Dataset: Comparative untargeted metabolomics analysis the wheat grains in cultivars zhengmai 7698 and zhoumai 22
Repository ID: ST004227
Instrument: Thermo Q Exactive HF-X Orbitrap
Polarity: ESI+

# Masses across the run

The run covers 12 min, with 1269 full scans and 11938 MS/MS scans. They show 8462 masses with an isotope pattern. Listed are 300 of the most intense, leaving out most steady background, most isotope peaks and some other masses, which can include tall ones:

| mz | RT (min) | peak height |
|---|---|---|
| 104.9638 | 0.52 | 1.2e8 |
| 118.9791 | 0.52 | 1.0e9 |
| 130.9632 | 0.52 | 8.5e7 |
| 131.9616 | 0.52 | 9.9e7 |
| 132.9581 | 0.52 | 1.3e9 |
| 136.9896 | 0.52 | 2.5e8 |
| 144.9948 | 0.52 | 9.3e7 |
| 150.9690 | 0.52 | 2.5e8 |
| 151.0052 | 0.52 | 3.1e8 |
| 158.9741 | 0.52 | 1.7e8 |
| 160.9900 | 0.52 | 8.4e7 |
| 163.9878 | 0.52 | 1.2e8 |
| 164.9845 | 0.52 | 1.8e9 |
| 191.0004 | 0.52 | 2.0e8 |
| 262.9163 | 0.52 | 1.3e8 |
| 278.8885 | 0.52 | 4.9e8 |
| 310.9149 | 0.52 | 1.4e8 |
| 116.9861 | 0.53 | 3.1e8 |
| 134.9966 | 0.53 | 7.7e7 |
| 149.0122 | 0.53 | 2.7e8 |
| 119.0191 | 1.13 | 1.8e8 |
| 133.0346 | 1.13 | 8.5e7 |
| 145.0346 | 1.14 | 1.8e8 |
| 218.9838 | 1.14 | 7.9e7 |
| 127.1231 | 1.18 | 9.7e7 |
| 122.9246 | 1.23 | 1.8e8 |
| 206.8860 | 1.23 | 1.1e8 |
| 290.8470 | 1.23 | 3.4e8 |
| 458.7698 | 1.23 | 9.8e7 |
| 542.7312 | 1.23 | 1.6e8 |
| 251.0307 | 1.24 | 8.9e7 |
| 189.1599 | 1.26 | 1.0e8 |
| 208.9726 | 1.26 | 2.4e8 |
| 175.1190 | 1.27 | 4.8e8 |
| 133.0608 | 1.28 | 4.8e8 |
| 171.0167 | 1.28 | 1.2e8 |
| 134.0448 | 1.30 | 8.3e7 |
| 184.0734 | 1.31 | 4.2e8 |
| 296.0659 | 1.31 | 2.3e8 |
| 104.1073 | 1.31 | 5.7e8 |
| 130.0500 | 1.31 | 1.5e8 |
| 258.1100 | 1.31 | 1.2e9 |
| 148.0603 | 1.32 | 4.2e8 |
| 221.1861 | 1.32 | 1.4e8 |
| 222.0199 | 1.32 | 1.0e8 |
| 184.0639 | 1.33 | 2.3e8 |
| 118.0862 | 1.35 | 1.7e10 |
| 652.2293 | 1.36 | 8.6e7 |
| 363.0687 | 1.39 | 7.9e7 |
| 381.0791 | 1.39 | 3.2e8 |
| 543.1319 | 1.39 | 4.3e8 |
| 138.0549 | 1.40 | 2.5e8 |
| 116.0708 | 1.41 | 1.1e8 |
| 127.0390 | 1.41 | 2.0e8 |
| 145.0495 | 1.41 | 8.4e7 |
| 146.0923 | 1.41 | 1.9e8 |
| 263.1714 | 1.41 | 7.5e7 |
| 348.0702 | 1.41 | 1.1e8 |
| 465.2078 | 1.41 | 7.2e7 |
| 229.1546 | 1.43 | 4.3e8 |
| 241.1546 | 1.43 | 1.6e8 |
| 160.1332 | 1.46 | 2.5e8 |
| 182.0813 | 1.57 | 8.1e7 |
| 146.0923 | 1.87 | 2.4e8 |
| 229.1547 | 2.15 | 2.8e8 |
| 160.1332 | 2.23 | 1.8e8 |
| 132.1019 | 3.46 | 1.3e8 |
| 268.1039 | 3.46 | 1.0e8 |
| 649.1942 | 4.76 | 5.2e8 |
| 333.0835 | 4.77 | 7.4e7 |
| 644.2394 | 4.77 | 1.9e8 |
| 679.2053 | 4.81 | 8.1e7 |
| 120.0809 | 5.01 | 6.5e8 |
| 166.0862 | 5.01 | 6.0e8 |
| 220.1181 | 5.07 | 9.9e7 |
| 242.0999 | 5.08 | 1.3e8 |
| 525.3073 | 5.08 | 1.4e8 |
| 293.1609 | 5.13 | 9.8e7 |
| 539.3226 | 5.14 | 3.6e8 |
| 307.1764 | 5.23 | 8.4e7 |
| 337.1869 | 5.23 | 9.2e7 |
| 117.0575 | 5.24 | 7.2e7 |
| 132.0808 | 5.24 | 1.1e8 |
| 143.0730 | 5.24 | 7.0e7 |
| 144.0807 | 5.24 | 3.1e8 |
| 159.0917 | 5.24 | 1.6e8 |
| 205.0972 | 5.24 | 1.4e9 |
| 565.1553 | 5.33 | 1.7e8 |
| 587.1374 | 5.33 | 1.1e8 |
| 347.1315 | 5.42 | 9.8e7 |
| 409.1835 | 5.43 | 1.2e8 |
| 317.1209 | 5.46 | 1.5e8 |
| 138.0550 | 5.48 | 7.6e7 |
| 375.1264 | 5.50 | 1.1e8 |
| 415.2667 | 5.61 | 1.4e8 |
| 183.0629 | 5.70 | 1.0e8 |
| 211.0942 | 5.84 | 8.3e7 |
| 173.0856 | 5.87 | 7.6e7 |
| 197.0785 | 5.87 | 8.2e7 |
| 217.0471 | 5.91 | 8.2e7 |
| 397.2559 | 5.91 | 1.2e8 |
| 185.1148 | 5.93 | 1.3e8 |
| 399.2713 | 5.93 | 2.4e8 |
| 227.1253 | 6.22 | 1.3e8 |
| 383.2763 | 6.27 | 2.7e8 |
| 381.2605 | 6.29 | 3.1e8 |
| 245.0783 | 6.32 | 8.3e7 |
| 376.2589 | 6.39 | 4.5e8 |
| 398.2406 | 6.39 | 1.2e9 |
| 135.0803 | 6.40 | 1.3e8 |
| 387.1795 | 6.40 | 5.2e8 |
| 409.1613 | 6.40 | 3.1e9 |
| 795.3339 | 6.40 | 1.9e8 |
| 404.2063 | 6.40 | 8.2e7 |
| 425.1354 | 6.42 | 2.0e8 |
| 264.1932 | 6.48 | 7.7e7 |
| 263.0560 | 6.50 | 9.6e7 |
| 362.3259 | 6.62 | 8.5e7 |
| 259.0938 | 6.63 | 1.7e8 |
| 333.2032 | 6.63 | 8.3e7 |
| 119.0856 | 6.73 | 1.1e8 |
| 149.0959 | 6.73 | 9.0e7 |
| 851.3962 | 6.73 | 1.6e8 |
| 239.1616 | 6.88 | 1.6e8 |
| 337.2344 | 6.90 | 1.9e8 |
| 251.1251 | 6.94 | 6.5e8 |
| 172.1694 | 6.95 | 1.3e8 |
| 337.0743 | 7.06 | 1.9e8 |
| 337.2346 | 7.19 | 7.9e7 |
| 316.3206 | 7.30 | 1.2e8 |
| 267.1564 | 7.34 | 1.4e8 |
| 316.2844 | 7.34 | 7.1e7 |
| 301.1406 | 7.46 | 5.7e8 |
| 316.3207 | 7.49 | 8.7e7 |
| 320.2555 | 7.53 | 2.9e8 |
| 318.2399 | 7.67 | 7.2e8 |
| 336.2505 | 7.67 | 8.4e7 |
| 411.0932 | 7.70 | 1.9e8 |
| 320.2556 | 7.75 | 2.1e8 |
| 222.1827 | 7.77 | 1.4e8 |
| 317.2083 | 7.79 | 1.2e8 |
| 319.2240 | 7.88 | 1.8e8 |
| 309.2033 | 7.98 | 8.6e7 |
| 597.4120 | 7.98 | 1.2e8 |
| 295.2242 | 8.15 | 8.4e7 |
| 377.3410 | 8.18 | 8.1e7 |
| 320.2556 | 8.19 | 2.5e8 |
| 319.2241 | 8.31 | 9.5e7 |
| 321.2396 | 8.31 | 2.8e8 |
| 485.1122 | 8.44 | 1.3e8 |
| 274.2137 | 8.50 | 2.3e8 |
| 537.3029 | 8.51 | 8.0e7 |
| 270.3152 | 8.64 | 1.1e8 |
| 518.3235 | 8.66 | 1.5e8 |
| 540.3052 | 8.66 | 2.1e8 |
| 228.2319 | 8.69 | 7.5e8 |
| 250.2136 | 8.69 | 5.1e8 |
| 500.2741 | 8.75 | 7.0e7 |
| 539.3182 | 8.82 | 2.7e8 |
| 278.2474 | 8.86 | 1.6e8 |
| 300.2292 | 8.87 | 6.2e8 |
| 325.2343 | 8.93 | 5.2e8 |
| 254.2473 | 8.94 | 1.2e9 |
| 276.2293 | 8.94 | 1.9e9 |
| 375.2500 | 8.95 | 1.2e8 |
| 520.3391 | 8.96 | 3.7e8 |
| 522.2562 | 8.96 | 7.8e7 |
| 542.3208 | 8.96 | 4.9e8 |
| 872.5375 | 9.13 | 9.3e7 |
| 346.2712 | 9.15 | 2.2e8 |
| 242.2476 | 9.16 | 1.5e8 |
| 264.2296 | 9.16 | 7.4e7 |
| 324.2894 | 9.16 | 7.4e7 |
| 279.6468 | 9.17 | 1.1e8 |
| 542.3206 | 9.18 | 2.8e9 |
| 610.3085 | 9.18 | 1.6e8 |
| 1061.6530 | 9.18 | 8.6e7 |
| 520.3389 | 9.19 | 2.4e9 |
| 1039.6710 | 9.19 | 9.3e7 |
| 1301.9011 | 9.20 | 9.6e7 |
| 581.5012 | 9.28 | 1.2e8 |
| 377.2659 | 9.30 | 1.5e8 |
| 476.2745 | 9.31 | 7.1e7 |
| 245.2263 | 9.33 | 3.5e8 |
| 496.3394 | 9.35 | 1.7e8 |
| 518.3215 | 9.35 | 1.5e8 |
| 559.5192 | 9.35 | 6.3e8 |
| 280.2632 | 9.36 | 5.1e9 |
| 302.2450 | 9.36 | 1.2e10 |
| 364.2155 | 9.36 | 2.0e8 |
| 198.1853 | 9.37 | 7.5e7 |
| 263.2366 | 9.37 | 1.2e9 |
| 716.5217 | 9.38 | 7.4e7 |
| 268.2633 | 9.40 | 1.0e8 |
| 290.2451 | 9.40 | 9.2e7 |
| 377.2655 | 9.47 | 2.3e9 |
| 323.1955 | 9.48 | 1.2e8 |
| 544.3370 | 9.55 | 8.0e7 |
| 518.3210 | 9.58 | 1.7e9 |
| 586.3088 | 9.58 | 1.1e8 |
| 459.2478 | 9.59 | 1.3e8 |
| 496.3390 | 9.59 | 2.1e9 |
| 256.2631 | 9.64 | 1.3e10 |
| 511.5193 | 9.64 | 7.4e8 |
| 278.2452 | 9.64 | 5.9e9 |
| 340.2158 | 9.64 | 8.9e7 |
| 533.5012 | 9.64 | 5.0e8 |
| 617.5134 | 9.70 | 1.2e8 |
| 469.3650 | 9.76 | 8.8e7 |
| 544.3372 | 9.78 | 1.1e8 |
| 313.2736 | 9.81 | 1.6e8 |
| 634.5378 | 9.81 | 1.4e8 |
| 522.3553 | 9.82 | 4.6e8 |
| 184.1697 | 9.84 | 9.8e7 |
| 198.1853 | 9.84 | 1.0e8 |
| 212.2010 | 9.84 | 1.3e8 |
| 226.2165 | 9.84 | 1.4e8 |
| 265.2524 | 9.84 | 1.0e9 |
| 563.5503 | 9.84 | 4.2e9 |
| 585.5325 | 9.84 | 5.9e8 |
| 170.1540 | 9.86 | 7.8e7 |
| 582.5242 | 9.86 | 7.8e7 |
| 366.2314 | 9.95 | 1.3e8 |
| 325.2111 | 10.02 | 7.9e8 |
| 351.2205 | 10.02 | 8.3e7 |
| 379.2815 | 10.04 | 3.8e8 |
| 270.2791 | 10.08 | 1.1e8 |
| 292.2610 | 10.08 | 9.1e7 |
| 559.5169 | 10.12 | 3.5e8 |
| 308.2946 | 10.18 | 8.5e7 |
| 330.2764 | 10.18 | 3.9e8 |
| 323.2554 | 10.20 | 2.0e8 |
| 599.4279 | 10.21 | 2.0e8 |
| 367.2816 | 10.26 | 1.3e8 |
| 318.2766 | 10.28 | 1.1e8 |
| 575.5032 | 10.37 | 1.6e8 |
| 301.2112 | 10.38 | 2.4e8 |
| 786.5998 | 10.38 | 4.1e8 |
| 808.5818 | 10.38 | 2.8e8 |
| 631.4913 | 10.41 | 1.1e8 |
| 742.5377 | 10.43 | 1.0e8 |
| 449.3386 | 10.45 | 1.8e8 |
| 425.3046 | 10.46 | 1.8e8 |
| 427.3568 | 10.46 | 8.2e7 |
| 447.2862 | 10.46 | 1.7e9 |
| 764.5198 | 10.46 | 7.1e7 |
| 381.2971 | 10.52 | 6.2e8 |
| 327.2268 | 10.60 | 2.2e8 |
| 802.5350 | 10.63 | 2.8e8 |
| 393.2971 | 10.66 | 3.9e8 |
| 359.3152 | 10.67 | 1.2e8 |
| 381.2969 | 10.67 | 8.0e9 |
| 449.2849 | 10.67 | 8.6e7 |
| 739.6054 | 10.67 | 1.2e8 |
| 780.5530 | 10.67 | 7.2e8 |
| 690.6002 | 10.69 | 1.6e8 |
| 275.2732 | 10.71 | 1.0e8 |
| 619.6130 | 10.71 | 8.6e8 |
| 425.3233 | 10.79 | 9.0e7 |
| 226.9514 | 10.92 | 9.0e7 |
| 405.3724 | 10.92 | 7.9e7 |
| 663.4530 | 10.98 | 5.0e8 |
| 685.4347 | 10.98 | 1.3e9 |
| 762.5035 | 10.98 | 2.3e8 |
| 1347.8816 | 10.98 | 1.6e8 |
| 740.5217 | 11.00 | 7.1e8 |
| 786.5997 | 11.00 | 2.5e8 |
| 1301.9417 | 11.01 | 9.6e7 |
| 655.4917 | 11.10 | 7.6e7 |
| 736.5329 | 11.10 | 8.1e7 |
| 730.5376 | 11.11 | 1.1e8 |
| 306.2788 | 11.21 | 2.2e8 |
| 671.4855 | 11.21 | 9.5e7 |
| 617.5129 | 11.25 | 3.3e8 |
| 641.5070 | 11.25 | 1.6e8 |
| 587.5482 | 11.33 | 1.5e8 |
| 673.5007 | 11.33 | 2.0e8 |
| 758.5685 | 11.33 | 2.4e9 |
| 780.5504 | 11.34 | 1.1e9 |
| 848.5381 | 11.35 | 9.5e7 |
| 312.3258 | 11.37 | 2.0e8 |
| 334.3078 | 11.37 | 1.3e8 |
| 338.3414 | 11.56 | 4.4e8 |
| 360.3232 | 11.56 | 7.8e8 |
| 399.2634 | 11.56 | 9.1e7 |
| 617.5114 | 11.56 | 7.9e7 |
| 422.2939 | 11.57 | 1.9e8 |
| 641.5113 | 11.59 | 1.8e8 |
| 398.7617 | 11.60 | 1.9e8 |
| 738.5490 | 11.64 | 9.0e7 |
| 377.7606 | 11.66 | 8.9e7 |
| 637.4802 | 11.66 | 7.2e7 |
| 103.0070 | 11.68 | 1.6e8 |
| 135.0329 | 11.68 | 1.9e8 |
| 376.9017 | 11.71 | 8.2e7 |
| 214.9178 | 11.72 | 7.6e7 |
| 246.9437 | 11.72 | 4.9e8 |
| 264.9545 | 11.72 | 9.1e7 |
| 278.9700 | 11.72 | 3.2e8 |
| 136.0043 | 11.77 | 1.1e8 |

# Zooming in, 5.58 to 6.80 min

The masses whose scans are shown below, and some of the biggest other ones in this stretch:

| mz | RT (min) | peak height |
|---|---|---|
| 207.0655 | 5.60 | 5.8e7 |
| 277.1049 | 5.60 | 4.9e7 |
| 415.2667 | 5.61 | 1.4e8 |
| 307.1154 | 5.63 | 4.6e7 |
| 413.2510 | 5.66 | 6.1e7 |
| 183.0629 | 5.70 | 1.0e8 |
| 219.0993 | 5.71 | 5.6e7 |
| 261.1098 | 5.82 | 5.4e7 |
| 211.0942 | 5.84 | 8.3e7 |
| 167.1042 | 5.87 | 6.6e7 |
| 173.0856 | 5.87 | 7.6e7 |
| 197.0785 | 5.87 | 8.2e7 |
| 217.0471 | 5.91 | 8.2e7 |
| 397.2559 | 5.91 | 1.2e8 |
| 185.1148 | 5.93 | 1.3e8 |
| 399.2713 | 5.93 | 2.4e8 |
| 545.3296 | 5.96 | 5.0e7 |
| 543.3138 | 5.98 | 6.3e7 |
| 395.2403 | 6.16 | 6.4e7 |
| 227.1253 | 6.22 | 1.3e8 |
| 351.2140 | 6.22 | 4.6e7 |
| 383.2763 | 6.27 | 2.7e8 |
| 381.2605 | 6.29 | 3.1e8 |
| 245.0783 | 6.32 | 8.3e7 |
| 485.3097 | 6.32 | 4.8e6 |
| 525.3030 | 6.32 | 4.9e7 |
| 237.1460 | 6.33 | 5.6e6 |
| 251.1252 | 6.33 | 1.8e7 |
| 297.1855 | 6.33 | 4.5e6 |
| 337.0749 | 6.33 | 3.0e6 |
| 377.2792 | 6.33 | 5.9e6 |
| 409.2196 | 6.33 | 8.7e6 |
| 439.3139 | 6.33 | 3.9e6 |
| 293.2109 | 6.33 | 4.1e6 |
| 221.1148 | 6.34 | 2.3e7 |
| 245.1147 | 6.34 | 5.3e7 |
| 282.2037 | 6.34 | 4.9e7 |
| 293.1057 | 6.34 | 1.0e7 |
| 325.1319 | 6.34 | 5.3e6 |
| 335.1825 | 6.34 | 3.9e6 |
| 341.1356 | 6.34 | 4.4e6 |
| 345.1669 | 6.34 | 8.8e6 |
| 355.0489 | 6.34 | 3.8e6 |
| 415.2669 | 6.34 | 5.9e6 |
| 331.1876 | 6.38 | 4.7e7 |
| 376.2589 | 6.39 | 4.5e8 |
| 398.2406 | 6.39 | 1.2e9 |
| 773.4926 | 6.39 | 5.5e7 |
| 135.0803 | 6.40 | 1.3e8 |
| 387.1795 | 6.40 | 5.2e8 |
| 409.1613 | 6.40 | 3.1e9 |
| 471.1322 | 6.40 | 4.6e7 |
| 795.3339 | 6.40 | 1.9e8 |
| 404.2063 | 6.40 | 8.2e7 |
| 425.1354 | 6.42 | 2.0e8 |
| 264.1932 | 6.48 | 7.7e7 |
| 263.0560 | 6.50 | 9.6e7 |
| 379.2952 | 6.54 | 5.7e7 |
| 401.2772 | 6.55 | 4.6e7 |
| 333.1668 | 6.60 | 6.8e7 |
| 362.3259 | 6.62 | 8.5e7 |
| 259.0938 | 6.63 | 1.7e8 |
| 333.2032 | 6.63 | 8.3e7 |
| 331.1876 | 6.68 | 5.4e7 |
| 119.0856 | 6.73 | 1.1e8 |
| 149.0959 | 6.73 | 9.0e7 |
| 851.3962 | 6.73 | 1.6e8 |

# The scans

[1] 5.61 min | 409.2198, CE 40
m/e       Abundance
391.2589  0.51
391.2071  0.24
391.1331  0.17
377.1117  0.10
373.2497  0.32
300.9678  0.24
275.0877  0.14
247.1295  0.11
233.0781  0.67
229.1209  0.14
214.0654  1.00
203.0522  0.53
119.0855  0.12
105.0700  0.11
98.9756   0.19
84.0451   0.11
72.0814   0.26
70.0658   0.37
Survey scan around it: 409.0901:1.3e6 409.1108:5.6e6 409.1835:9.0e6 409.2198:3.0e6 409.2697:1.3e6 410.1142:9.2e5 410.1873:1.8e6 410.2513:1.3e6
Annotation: Fragments with one fitting formula: 119.0855 C9H11+, 105.0700 C8H9+, 84.0451 C4H6NO+, 72.0814 C4H10N+, 70.0658 C4H8N+. Possible markers: 70.0658 (proline immonium). Formula: undetermined. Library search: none. The spectrum may be mixed.

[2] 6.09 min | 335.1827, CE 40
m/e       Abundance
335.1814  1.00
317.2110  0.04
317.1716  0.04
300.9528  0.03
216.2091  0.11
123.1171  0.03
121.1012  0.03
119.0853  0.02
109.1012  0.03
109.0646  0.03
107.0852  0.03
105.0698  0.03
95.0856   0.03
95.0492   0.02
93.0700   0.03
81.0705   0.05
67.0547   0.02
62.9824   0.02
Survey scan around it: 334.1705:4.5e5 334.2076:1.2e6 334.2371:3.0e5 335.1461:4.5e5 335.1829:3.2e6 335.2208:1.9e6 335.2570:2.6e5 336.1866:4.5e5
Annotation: Fragments with one fitting formula: 123.1171 C9H15+, 121.1012 C9H13+, 119.0853 C9H11+, 109.1012 C8H13+, 107.0852 C8H11+, 105.0698 C8H9+, 95.0856 C7H11+, 93.0700 C7H9+, 81.0705 C6H9+, 67.0547 C5H7+. Formula: undetermined. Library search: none.

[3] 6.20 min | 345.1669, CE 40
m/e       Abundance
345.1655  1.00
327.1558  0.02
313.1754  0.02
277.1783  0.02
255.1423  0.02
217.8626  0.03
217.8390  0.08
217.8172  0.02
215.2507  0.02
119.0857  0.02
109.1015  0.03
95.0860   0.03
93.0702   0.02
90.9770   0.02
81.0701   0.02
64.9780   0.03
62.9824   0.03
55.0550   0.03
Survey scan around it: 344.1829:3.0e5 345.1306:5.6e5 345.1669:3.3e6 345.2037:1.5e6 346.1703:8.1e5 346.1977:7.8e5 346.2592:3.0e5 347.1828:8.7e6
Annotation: Fragments with one fitting formula: 119.0857 C9H11+, 109.1015 C8H13+, 95.0860 C7H11+, 93.0702 C7H9+, 81.0701 C6H9+, 55.0550 C4H7+. Formula: undetermined. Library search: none.

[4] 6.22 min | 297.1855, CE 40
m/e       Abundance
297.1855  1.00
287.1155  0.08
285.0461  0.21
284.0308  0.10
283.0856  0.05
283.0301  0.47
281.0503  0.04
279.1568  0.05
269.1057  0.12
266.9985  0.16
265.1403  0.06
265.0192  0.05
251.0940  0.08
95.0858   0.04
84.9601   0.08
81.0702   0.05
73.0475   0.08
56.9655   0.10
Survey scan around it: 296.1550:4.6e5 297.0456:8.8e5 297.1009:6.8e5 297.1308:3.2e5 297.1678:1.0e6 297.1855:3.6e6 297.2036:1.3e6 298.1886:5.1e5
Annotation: Ion formula probably C20H25O2+. The call may need more than this one scan. The spectrum may be mixed.

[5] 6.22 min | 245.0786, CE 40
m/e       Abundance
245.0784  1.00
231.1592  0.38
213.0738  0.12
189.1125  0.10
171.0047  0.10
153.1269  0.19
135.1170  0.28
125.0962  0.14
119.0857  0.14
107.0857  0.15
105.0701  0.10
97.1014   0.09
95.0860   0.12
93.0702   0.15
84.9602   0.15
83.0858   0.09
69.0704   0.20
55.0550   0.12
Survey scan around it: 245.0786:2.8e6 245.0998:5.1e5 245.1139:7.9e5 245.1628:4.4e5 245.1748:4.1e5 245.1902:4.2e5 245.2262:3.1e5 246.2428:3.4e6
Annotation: Ion formula probably C12H14NaO4+. Possibly formed in the source. (p = 0.67) The spectrum may be mixed.
Peaks:
- 55.0550 = C4H7+
- 69.0704 = C5H9+
- 83.0858 = C6H11+
- 93.0702 = C7H9+
- 95.0860 = C7H11+
- 105.0701 = C8H9+
- 107.0857 = C8H11+
- 119.0857 = C9H11+
- 125.0962 = C8H13O+
- 245.0784 = precursor

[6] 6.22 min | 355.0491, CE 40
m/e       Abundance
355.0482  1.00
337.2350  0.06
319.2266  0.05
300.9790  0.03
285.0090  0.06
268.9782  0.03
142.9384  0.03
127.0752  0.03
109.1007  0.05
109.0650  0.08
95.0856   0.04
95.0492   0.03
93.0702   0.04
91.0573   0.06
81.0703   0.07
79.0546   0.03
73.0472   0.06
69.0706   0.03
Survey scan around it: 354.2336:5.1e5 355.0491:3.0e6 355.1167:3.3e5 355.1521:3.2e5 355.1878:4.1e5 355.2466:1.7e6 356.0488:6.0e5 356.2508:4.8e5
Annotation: Fragments with one fitting formula: 109.1007 C8H13+, 95.0856 C7H11+, 93.0702 C7H9+, 81.0703 C6H9+, 79.0546 C6H7+, 69.0706 C5H9+. Formula: undetermined. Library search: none. The spectrum may be mixed.

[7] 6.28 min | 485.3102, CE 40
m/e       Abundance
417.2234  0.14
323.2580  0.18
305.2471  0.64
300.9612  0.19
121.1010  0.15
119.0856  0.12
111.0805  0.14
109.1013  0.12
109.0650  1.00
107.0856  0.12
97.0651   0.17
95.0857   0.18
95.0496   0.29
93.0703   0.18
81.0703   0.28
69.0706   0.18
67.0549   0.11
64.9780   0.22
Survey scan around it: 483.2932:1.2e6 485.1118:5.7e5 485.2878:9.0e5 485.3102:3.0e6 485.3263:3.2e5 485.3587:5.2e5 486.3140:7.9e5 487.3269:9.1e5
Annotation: Ion formula probably C26H45O8+. The call may need more than this one scan. (p = 0.50).
Peaks:
- 67.0549 = C5H7+
- 69.0706 = C5H9+
- 81.0703 = C6H9+
- 93.0703 = C7H9+
- 95.0496 = C6H7O+
- 95.0857 = C7H11+
- 97.0651 = C6H9O+
- 107.0856 = C8H11+
- 109.0650 = C7H9O+
- 109.1013 = C8H13+
- 111.0805 = C7H11O+
- 119.0856 = C9H11+
- 121.1010 = C9H13+
- 305.2471 = C20H33O2+
- 323.2580 = C20H35O3+

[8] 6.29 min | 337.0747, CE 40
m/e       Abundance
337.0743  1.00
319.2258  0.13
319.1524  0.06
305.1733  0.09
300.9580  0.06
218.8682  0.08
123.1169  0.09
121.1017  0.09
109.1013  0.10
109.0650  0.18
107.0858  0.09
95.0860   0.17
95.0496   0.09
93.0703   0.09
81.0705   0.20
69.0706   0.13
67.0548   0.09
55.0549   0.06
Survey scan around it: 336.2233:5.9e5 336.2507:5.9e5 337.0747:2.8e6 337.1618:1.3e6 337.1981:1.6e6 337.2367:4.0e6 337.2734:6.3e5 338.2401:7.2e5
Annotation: Fragments with one fitting formula: 123.1169 C9H15+, 121.1017 C9H13+, 109.1013 C8H13+, 109.0650 C7H9O+, 107.0858 C8H11+, 95.0860 C7H11+, 95.0496 C6H7O+, 93.0703 C7H9+, 81.0705 C6H9+, 69.0706 C5H9+, 67.0548 C5H7+, 55.0549 C4H7+. Tentative formulas, best first: C12H17O11+ 0.21. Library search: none. The spectrum may be mixed.

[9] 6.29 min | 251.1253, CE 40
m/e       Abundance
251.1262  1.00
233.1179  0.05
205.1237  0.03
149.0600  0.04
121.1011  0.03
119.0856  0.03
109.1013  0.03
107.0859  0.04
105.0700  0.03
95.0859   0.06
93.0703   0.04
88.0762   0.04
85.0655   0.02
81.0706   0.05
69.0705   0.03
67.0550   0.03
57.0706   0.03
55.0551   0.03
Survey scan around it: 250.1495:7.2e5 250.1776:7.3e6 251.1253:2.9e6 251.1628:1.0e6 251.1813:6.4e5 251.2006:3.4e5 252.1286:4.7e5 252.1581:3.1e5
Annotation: Likely formula C12H20O4 ([M+Na]+, ion C12H20NaO4+). (p = 0.88). Likely class: Fatty Acyls. This scan alone may not settle the call.
Peaks:
- 55.0551 = C4H7+
- 57.0706 = C4H9+
- 67.0550 = C5H7+
- 69.0705 = C5H9+
- 81.0706 = C6H9+
- 85.0655 = C5H9O+
- 93.0703 = C7H9+
- 95.0859 = C7H11+
- 105.0700 = C8H9+
- 107.0859 = C8H11+
- 109.1013 = C8H13+
- 119.0856 = C9H11+
- 121.1011 = C9H13+
- 149.0600 = C9H9O2+
- 251.1262 = precursor

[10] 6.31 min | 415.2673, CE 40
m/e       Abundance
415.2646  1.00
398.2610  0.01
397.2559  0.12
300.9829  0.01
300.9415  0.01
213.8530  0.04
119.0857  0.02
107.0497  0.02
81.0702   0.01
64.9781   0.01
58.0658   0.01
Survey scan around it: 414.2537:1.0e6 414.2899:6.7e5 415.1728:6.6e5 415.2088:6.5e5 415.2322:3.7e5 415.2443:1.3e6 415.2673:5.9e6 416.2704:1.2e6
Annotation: Fragments with one fitting formula: 119.0857 C9H11+, 107.0497 C7H7O+, 58.0658 C3H8N+. Formula: undetermined. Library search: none.

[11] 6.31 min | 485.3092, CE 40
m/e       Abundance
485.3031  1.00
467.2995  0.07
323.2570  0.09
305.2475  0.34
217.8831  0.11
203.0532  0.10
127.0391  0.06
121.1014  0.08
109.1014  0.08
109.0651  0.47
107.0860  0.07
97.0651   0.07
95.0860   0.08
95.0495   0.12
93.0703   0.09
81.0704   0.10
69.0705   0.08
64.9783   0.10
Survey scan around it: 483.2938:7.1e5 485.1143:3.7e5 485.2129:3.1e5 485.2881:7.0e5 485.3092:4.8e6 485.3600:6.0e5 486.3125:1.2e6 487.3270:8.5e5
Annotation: Neutral losses: H2O to 467.2995, C6H10O5 to 323.2570, C6H12O6 to 305.2475. Fragments with one fitting formula: 121.1014 C9H13+, 109.1014 C8H13+, 109.0651 C7H9O+, 107.0860 C8H11+, 97.0651 C6H9O+, 95.0860 C7H11+, 95.0495 C6H7O+, 93.0703 C7H9+, 81.0704 C6H9+, 69.0705 C5H9+. Formula: undetermined. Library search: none.

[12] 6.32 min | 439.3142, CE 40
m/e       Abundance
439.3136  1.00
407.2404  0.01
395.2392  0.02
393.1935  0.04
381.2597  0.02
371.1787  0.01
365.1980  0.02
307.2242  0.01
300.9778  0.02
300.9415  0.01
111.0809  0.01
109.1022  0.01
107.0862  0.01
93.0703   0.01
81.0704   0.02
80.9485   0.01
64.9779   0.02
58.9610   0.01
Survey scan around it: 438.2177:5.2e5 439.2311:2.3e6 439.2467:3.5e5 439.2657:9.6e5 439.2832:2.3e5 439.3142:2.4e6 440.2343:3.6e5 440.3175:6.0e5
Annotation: Fragments with one fitting formula: 111.0809 C7H11O+, 109.1022 C8H13+, 107.0862 C8H11+, 93.0703 C7H9+, 81.0704 C6H9+. Formula: undetermined. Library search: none. The spectrum may be mixed.

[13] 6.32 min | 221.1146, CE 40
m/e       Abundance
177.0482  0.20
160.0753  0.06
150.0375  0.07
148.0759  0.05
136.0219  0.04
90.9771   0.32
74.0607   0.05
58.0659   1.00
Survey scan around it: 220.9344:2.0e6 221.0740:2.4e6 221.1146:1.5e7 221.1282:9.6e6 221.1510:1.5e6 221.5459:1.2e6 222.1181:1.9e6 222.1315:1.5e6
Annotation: Ion formula probably C11H18NaO3+. This ion alone may not settle the call. The spectrum may be mixed.

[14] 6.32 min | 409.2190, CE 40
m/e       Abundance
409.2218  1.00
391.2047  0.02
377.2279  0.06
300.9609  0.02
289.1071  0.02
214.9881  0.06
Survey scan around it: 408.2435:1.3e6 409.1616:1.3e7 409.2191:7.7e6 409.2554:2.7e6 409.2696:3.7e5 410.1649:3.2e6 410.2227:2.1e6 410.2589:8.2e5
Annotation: Ion formula C20H34NaO7+; adduct and structure open. This scan alone may not settle the call. The spectrum may be mixed.

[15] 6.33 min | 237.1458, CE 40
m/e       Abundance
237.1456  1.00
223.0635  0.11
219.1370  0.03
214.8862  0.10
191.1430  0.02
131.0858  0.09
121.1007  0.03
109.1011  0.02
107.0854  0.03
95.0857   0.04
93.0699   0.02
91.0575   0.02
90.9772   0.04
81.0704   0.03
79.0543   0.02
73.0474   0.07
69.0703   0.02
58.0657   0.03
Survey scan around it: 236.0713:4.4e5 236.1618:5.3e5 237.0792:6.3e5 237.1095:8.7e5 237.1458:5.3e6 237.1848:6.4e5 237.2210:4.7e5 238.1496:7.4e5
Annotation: Ion formula probably C12H22NaO3+. This scan alone may not settle the call. (p = 0.79).
Peaks:
- 69.0703 = C5H9+
- 79.0543 = C6H7+
- 81.0704 = C6H9+
- 93.0699 = C7H9+
- 95.0857 = C7H11+
- 107.0854 = C8H11+
- 109.1011 = C8H13+
- 121.1007 = C9H13+
- 131.0858 = C10H11+
- 219.1370 = C12H20NaO2+ (loss of H2O)
- 237.1456 = precursor

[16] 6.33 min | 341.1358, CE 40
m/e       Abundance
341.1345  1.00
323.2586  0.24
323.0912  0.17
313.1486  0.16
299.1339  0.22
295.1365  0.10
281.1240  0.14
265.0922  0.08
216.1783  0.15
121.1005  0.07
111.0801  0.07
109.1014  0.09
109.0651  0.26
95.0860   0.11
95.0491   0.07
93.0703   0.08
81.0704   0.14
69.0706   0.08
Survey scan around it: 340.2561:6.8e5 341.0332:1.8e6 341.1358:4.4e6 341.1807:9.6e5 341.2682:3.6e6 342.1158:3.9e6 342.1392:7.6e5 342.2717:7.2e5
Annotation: Fragments with one fitting formula: 109.1014 C8H13+, 109.0651 C7H9O+, 95.0860 C7H11+, 93.0703 C7H9+, 81.0704 C6H9+, 69.0706 C5H9+. Formula: undetermined. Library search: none. The spectrum may be mixed.

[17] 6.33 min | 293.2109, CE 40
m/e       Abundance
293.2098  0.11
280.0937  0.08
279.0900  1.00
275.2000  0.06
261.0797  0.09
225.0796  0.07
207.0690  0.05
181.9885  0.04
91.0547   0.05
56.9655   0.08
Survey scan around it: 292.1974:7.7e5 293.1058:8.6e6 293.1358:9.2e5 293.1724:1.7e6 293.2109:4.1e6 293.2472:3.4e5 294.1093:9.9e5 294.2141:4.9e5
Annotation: Ion formula C18H29O3+; adduct and structure open. This scan alone may not settle the call. Much of the strong signal is not assigned to this ion. The spectrum may be mixed.

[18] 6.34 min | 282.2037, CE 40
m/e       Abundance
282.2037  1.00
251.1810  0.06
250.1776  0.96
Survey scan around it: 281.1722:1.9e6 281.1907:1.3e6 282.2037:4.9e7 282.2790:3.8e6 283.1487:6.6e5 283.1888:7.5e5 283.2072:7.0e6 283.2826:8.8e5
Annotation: Neutral losses: CH4O to 250.1776. Tentative formulas, best first: C14H29NNaO3+ 0.08. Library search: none.

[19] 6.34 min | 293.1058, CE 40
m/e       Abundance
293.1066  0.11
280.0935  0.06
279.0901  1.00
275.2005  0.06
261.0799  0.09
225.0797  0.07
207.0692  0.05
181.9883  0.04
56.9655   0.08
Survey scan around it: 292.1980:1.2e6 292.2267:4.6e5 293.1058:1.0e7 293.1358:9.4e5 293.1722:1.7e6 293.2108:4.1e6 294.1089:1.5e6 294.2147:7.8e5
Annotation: Likely metal adduct ion. (p = 0.56)

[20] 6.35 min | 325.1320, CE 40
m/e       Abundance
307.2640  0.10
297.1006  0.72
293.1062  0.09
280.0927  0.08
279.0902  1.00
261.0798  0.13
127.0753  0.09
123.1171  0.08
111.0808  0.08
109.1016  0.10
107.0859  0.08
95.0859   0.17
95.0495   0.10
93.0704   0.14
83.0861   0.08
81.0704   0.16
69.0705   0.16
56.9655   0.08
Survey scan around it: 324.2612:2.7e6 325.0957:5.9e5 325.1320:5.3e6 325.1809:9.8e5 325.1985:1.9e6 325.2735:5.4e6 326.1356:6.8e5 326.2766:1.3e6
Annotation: Neutral losses: C2H4 to 297.1006, C2H6O to 279.0902. Tentative formulas, best first: C13H25O7S+ 0.57. The first would be C13H24O7S as [M+H]+. Under C13H25O7S+: assigned ions: 297.1006 C11H21O7S+, 293.1062 C12H21O6S+, 279.0902 C11H19O6S+, 261.0798 C11H17O5S+, 127.0753 C7H11O2+, 123.1171 C9H15+, 111.0808 C7H11O+, 109.1016 C8H13+, 107.0859 C8H11+, 95.0859 C7H11+, 95.0495 C6H7O+, 93.0704 C7H9+, 83.0861 C6H11+, 81.0704 C6H9+, 69.0705 C5H9+. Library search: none. The spectrum may be mixed.

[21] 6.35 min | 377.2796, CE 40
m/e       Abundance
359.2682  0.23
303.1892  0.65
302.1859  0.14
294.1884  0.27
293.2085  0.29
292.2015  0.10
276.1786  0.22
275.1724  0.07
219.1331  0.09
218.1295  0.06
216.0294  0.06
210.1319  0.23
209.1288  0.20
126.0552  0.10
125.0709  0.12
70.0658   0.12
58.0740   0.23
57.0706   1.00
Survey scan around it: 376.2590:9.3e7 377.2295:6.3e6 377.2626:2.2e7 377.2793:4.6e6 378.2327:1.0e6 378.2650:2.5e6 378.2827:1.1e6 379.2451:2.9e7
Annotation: Ion formula probably C22H37N2O3+. This scan alone may not settle the call. The spectrum may be mixed.

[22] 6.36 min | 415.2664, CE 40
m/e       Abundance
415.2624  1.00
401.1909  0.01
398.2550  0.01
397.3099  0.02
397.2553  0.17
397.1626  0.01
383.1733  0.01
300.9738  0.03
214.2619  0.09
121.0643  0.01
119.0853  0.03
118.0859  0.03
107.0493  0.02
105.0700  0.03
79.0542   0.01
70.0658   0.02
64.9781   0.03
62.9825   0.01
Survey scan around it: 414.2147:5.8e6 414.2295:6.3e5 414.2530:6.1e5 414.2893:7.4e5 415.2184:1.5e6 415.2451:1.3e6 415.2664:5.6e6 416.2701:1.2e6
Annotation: Fragments with one fitting formula: 119.0853 C9H11+, 118.0859 C5H12NO2+, 105.0700 C8H9+, 79.0542 C6H7+, 70.0658 C4H8N+. Formula: undetermined. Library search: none.

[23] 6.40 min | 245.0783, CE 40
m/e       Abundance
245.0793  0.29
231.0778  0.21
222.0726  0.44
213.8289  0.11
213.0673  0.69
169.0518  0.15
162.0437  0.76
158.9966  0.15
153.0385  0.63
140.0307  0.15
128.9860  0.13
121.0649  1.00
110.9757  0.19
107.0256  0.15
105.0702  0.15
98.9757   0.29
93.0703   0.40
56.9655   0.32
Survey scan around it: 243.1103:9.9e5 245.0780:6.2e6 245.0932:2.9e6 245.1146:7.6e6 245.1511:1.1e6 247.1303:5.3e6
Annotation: Fragments with one fitting formula: 105.0702 C8H9+, 93.0703 C7H9+. Formula: undetermined. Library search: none. The spectrum may be mixed.

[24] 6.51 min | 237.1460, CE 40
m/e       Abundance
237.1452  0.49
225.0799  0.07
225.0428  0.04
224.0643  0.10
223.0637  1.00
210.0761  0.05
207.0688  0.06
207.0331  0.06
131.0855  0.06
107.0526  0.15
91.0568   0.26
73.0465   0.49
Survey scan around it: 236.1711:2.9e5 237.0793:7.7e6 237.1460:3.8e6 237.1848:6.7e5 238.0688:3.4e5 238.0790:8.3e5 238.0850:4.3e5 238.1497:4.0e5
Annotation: Ion formula C12H22NaO3+; adduct and structure open. This scan alone may not settle the call. The spectrum may be mixed.

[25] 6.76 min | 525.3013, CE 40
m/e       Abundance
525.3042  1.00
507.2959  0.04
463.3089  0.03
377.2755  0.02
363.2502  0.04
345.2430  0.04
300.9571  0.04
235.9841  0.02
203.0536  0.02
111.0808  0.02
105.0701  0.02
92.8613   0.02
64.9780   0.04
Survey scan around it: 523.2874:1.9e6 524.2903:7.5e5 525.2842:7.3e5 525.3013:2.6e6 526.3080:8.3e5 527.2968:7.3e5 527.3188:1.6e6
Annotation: Ion formula C26H46NaO9+; adduct and structure open. This scan alone may not settle the call.

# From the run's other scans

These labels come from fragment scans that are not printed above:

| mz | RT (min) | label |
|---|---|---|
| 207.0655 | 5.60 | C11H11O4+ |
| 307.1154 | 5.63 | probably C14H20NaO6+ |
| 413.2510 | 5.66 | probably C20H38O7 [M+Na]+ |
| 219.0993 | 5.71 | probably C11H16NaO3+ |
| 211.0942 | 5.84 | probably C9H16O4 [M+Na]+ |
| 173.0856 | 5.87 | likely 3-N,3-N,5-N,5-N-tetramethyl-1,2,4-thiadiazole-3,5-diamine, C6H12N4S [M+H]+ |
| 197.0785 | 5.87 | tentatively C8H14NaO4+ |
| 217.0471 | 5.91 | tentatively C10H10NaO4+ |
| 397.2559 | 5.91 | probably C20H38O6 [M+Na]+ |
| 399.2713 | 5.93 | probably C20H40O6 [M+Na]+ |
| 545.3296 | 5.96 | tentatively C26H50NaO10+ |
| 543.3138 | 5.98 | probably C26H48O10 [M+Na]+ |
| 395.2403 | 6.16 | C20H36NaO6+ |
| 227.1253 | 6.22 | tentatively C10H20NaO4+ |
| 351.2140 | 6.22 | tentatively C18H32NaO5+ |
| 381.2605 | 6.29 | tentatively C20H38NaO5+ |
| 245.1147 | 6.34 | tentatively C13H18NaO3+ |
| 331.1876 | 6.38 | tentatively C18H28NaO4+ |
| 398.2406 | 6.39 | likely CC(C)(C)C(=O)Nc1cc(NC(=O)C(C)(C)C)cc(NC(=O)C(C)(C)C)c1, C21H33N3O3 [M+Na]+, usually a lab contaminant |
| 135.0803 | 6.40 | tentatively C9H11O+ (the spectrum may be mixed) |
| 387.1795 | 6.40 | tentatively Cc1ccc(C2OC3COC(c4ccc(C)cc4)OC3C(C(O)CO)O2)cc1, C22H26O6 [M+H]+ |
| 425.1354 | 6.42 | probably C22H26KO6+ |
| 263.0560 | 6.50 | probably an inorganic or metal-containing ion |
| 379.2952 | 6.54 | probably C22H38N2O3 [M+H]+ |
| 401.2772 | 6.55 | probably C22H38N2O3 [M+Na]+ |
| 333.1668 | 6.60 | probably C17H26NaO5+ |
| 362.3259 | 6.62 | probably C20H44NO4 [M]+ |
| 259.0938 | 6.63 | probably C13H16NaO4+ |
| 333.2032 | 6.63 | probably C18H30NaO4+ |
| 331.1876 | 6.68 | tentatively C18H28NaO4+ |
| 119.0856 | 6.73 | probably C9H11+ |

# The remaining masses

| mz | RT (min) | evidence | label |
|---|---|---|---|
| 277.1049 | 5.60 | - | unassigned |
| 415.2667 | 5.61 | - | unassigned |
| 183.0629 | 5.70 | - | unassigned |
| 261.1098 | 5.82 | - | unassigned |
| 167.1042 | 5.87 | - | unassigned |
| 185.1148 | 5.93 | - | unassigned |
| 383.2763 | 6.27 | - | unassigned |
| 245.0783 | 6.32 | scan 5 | tentatively C12H14NaO4+ (the spectrum may be mixed) |
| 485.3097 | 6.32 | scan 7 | tentatively C26H45O8+ |
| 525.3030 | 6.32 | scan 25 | probably C26H46NaO9+ |
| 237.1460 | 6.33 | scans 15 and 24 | tentatively C12H22NaO3+ |
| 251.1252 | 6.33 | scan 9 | probably C12H20O4 [M+Na]+ |
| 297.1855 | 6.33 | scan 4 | tentatively C20H25O2+ (the spectrum may be mixed) |
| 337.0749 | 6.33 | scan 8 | unassigned |
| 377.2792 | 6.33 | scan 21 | tentatively C22H37N2O3+ (the spectrum may be mixed) |
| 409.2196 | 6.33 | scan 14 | probably C20H34NaO7+ (the spectrum may be mixed) |
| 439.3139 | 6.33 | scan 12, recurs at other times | unassigned (perhaps background, or a peak's tail) |
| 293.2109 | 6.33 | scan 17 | probably C18H29O3+ (the spectrum may be mixed) |
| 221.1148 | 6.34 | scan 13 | tentatively C11H18NaO3+ (the spectrum may be mixed) |
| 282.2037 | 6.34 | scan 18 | unassigned |
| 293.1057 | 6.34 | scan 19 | probably a metal adduct ion |
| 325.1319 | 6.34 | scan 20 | unassigned |
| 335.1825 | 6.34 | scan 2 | unassigned |
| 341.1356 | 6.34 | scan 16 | unassigned |
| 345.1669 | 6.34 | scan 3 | unassigned |
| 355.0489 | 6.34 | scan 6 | unassigned |
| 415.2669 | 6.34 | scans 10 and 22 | unassigned |
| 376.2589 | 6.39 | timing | probably [M+H]+ of the molecule that gives 398.2406 (C21H33N3O3), usually a lab contaminant |
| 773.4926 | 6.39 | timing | probably [2M+Na]+ of the molecule that gives 398.2406 (C21H33N3O3), usually a lab contaminant |
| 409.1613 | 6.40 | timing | probably [M+Na]+ of the molecule that gives 387.1795 (C22H26O6) |
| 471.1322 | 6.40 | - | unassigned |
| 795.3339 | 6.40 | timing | probably [2M+Na]+ of the molecule that gives 387.1795 (C22H26O6) |
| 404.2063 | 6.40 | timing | probably [M+NH4]+ of the molecule that gives 387.1795 (C22H26O6) |
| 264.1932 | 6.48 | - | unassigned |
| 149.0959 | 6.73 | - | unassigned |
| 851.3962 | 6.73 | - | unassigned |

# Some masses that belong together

- At 6.39 min, 3 masses probably come from one molecule, likely CC(C)(C)C(=O)Nc1cc(NC(=O)C(C)(C)C)cc(NC(=O)C(C)(C)C)c1 (C21H33N3O3), usually a lab contaminant: 398.2406 [M+Na]+, 376.2589 [M+H]+ and 773.4926 [2M+Na]+.
- At 6.40 min, 4 masses probably come from one molecule, tentatively Cc1ccc(C2OC3COC(c4ccc(C)cc4)OC3C(C(O)CO)O2)cc1 (C22H26O6): 387.1795 [M+H]+, 409.1613 [M+Na]+, 404.2063 [M+NH4]+ and 795.3339 [2M+Na]+.